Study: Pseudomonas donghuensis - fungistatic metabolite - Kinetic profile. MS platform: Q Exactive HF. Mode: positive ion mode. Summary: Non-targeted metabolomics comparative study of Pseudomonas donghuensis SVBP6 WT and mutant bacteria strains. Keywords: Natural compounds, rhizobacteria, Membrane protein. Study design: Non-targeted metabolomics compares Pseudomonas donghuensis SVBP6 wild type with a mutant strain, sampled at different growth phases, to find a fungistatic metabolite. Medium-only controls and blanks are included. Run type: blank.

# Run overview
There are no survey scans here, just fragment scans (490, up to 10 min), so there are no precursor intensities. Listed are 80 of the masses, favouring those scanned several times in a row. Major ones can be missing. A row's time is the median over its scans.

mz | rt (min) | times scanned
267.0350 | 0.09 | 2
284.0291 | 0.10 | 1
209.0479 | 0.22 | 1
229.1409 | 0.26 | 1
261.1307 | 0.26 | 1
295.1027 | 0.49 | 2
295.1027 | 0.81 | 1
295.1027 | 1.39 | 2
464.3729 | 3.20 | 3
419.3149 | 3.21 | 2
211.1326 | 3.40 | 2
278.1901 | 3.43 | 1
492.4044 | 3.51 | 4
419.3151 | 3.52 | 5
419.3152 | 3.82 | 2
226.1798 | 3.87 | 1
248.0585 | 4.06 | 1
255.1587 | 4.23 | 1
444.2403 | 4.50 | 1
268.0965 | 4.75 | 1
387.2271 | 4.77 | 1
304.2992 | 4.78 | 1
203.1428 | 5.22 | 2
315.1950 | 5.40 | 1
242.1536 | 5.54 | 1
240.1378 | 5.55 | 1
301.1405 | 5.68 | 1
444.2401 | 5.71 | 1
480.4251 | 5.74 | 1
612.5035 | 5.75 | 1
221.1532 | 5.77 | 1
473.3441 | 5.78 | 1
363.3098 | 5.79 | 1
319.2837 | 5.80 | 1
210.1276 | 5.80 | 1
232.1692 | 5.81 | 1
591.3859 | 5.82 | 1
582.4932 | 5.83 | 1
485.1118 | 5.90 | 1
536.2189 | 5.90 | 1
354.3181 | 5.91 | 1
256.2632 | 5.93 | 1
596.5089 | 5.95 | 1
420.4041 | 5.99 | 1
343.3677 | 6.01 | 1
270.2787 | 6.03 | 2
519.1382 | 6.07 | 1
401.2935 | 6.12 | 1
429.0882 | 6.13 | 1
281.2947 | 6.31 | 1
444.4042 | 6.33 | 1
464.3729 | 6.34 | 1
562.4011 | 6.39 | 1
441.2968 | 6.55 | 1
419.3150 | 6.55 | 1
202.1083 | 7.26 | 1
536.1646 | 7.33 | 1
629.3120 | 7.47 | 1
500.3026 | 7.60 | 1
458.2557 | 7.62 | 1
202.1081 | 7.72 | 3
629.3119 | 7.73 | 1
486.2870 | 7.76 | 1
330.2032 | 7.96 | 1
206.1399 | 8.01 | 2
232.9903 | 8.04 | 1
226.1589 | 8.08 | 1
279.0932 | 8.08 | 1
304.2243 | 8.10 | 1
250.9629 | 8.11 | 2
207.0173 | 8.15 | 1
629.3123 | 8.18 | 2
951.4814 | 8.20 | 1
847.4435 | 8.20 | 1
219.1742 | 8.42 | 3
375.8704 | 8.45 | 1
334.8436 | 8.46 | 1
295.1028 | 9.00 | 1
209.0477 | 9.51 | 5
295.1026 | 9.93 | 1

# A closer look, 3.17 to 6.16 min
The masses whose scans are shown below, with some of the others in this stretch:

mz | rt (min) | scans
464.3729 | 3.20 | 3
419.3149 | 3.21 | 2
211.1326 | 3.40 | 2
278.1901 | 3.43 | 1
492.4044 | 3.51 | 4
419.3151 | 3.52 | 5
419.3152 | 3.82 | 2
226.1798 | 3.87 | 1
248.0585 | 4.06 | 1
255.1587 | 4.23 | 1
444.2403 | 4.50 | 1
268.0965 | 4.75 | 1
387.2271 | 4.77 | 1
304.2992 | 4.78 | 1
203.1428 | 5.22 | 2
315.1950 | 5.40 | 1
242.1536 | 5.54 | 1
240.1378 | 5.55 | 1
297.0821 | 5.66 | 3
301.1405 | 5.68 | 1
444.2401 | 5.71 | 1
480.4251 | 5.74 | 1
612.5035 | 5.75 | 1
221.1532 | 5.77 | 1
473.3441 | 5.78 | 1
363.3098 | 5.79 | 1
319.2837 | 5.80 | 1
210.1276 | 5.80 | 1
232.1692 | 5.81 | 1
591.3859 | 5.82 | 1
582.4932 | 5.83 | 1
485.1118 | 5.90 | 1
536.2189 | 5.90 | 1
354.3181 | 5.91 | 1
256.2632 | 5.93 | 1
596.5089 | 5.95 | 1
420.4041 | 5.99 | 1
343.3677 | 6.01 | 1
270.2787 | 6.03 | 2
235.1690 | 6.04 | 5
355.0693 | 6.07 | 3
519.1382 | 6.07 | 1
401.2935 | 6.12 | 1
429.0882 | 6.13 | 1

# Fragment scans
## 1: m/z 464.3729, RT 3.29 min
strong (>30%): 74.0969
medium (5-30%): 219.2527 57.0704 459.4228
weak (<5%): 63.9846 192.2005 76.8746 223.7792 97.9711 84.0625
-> The ion is C28H50NO4+.
Peaks: 57.0704 C4H9+; 74.0969 C4H12N+

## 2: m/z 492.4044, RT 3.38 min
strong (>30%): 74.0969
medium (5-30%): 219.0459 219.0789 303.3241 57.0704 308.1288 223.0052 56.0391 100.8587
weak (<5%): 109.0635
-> Small ions: 74.0969 C4H12N+, 57.0704 C4H9+. No formula scored well. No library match.

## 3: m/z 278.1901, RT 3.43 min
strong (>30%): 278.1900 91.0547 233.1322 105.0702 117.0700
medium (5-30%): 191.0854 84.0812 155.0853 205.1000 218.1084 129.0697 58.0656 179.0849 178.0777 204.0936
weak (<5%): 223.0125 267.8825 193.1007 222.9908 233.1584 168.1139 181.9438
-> The ion is C20H24N+. Class: Dibenzocycloheptenes.
Peaks: 58.0656 C3H8N+; 84.0812 C5H10N+; 91.0547 C7H7+; 105.0702 C8H9+; 117.0700 C9H9+; 129.0697 C10H9+; 155.0853 C12H11+; 179.0849 C14H11+ loss of C6H13N; 191.0854 C15H11+ loss of C5H13N; 193.1007 C15H13+ loss of C5H11N; 218.1084 C17H14+•; 233.1322 C18H17+ loss of C2H7N; 278.1900 precursor

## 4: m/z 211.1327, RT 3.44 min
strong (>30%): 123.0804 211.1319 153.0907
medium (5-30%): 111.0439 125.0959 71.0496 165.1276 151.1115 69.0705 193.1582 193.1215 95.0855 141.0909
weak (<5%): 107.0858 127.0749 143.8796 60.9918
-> The ion is C12H19O3+.
Peaks: 69.0705 C5H9+; 71.0496 C4H7O+; 95.0855 C7H11+; 107.0858 C8H11+; 111.0439 C6H7O2+; 123.0804 C8H11O+ loss of C4H8O2; 125.0959 C8H13O+ loss of C4H6O2; 141.0909 C8H13O2+ loss of C4H6O; 151.1115 C10H15O+ loss of C2H4O2; 153.0907 C9H13O2+ loss of C3H6O; 165.1276 C11H17O+ loss of CH2O2; 193.1215 C12H17O2+ loss of H2O; 211.1319 precursor

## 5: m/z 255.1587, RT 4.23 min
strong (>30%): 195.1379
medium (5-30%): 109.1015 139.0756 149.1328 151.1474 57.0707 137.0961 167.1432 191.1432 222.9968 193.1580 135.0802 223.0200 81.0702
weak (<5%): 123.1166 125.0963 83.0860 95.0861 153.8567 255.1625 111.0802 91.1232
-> Ion C14H23O4+, likely [M+H]+ of C14H22O4; structure open.
Peaks: 57.0707 C4H9+; 81.0702 C6H9+; 83.0860 C6H11+; 95.0861 C7H11+; 109.1015 C8H13+; 123.1166 C9H15+; 125.0963 C8H13O+; 135.0802 C9H11O+; 137.0961 C9H13O+; 139.0756 C8H11O2+; 149.1328 C11H17+; 151.1474 C11H19+; 167.1432 C11H19O+ loss of C3H4O3; 191.1432 C13H19O+ loss of CH2O2 + H2O; 193.1580 C13H21O+ loss of CH2O3; 195.1379 C12H19O2+ loss of C2H4O2

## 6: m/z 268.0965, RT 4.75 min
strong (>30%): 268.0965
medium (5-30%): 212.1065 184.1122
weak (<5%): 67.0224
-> The ion is C16H14NO3+. Class: Coumarins and derivatives.
Peaks: 184.1122 C13H14N+ loss of C3O3; 212.1065 C14H14NO+ loss of C2O2; 268.0965 precursor

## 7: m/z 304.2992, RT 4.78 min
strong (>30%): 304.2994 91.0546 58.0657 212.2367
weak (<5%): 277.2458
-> [M]+ of C21H38N: Benzododecinium, CCCCCCCCCCCC[N+](C)(C)Cc1ccccc1, or an isomer much like it. Class: Benzene and substituted derivatives.
Peaks: 58.0657 C3H8N+; 91.0546 C7H7+; 212.2367 C14H30N+ loss of C7H8; 304.2994 precursor

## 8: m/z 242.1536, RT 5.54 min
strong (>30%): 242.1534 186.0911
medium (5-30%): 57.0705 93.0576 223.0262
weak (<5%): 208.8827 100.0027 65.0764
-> The ion is C16H20NO+. Class: Benzene and substituted derivatives.
Peaks: 57.0705 C4H9+; 93.0576 C6H7N+•; 186.0911 C12H12NO+ loss of C4H8; 242.1534 precursor

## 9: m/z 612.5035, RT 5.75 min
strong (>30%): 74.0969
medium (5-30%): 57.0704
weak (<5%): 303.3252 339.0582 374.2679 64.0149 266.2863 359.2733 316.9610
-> The ion is C32H70NO9+. A better scan would help confirm this.
Peaks: 57.0704 C4H9+

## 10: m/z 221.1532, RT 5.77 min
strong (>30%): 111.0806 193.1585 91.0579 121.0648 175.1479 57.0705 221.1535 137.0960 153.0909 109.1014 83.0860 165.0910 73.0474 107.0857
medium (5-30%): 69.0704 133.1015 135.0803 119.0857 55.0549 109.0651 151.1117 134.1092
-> The ion is C14H21O2+.
Peaks: 55.0549 C4H7+; 57.0705 C4H9+; 69.0704 C5H9+; 83.0860 C6H11+; 107.0857 C8H11+; 109.0651 C7H9O+; 109.1014 C8H13+; 111.0806 C7H11O+; 119.0857 C9H11+; 121.0648 C8H9O+; 133.1015 C10H13+ loss of C4H8O2; 134.1092 C10H14+•; 135.0803 C9H11O+ loss of C5H10O; 137.0960 C9H13O+ loss of C5H8O; 151.1117 C10H15O+ loss of C4H6O; 153.0909 C9H13O2+ loss of C5H8; 165.0910 C10H13O2+ loss of C4H8; 175.1479 C13H19+ loss of CH2O2; 193.1585 C13H21O+ loss of CO; 221.1535 precursor

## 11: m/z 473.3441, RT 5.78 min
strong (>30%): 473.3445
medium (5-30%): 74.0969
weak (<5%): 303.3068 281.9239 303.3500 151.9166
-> The ion is C24H50NaO7+. This ion alone may not settle the call.

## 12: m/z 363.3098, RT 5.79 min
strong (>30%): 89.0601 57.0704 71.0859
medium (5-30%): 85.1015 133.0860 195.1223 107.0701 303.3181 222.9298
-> [M+H]+ of C20H42O5; probably 3,6,9,12-Tetraoxatetracosan-1-ol, CCCCCCCCCCCCOCCOCCOCCOCCO or a near isomer. Class: Organooxygen compounds.
Peaks: 57.0704 C4H9+; 71.0859 C5H11+; 85.1015 C6H13+; 107.0701 C4H11O3+; 195.1223 C8H19O5+

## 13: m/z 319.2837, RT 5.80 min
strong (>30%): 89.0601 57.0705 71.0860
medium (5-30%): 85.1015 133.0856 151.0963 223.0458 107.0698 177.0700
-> Level 2: Triethylene Glycol Monododecyl Ether | C18H38O4 | [M+H]+ | CCCCCCCCCCCCOCCOCCOCCO Branching and double-bond position are not determined by this spectrum.
Peaks: 57.0705 C4H9+; 71.0860 C5H11+; 85.1015 C6H13+; 107.0698 C4H11O3+; 151.0963 C6H15O4+

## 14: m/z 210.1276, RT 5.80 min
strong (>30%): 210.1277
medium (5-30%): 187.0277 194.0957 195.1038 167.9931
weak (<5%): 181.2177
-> Tentative composition C15H16N+.

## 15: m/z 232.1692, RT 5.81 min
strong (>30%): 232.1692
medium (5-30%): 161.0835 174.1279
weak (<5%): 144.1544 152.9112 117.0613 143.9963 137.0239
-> Ion C15H22NO+, likely [M+H]+ of C15H21NO; structure open.
Peaks: 161.0835 C10H11NO+•; 174.1279 C12H16N+ loss of C3H6O; 232.1692 precursor

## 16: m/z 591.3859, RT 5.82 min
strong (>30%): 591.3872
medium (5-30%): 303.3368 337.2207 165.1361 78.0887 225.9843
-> Tentative composition C29H60KO9+. This ion alone may not settle the call.

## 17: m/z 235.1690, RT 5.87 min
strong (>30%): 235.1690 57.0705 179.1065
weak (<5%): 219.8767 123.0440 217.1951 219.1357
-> [M+H]+ of C15H22O2, probably 3,5-Ditert-butyl-4-hydroxybenzaldehyde, CC(C)(C)c1cc(C=O)cc(C(C)(C)C)c1O.
Candidates for C15H22O2 [M+H]+, with the chance of each: 0.88 3,5-Ditert-butyl-4-hydroxybenzaldehyde, CC(C)(C)c1cc(C=O)cc(C(C)(C)C)c1O; 0.06 3,5-Di-tert-butylsalicylaldehyde, CC(C)(C)c1cc(C=O)c(O)c(C(C)(C)C)c1; 0.06 none of these
Peaks: 57.0705 C4H9+ (*C(C)(C)C); 123.0440 C7H7O2+; 179.1065 C11H15O2+ (*c1cc(C=O)cc(C(C)(C)C)c1O); 235.1690 precursor

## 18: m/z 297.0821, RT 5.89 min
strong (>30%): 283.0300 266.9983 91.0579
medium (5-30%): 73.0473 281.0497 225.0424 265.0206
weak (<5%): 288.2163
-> Probably not a sample metabolite as such: iron adduct ion, FeC10H25O4S+.

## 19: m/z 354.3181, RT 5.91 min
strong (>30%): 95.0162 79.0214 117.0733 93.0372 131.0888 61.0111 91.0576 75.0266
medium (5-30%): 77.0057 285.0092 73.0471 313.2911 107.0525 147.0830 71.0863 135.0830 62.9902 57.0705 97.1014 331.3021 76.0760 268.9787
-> Small ions: 97.1014 C7H13+, 76.0760 C3H10NO+. No formula scored well. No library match.

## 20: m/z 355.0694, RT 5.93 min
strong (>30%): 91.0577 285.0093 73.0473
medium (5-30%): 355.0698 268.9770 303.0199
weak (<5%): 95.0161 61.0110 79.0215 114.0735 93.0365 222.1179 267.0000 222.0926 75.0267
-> Reads as siloxane background ion.

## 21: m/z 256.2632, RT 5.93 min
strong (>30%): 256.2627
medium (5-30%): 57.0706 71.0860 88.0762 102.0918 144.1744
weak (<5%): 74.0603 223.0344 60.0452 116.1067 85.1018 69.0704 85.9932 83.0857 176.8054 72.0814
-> [M+H]+ of C16H33NO; probably Palmitamide, CCCCCCCCCCCCCCCC(N)=O or a near isomer. Class: Fatty Acyls.
Peaks: 57.0706 C4H9+; 60.0452 C2H6NO+; 69.0704 C5H9+; 71.0860 C5H11+; 72.0814 C4H10N+; 74.0603 C3H8NO+; 83.0857 C6H11+; 85.1018 C6H13+; 88.0762 C4H10NO+; 102.0918 C5H12NO+; 116.1067 C6H14NO+; 144.1744 C9H22N+; 256.2627 precursor

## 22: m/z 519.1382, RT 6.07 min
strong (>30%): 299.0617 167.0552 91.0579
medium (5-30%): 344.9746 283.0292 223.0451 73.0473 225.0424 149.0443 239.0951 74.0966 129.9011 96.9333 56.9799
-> Reads as siloxane background ion.

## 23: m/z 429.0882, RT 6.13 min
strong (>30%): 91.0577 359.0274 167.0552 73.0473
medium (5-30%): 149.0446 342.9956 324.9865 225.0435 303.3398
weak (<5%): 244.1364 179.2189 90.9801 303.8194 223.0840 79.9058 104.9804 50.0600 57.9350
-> Reads as siloxane background ion.

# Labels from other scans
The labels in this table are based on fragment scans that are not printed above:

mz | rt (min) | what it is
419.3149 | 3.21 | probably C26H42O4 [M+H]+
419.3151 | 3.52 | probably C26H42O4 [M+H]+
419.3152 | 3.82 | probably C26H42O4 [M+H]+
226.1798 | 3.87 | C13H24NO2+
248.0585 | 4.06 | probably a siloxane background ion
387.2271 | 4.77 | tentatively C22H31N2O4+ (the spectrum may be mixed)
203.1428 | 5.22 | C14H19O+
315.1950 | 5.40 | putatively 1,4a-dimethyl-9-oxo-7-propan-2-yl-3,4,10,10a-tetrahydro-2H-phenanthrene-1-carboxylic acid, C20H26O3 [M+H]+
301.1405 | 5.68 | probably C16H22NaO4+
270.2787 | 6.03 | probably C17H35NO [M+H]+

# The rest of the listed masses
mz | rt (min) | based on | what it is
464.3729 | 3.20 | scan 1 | C28H50NO4+
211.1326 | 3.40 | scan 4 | C12H19O3+
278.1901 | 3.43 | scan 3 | C20H24N+
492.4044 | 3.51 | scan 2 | unknown
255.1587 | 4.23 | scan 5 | probably C14H22O4 [M+H]+
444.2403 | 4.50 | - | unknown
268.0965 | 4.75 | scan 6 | C16H14NO3+
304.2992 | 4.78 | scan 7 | Benzododecinium or an isomer, C21H38N [M]+, usually a lab contaminant
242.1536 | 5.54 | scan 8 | C16H20NO+
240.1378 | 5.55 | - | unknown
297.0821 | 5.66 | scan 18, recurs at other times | probably an iron adduct ion (perhaps background, or a peak's tail)
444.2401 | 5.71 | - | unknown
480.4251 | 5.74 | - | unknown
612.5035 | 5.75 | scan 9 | probably C32H70NO9+
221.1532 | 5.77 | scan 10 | C14H21O2+
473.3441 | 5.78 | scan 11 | probably C24H50NaO7+
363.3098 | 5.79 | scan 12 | likely 3,6,9,12-Tetraoxatetracosan-1-ol or an isomer, C20H42O5 [M+H]+, usually a lab contaminant
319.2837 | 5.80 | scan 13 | putatively Triethylene Glycol Monododecyl Ether or an isomer, C18H38O4 [M+H]+, usually a lab contaminant
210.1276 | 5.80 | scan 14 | tentatively C15H16N+
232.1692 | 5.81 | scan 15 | probably C15H21NO [M+H]+
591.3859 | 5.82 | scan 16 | tentatively C29H60KO9+
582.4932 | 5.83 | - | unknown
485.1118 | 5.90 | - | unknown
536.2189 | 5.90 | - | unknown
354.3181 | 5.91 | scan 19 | unknown
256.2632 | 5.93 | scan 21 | likely Palmitamide or an isomer, C16H33NO [M+H]+, usually a lab contaminant
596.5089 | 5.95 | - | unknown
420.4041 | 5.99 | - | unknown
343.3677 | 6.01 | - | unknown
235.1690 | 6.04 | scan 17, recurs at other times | likely 3,5-Ditert-butyl-4-hydroxybenzaldehyde, C15H22O2 [M+H]+, usually a lab contaminant (perhaps background, or a peak's tail)
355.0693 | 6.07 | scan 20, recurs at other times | probably a siloxane background ion (perhaps background, or a peak's tail)
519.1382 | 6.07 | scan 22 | probably a siloxane background ion
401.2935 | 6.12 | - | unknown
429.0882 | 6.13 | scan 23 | probably a siloxane background ion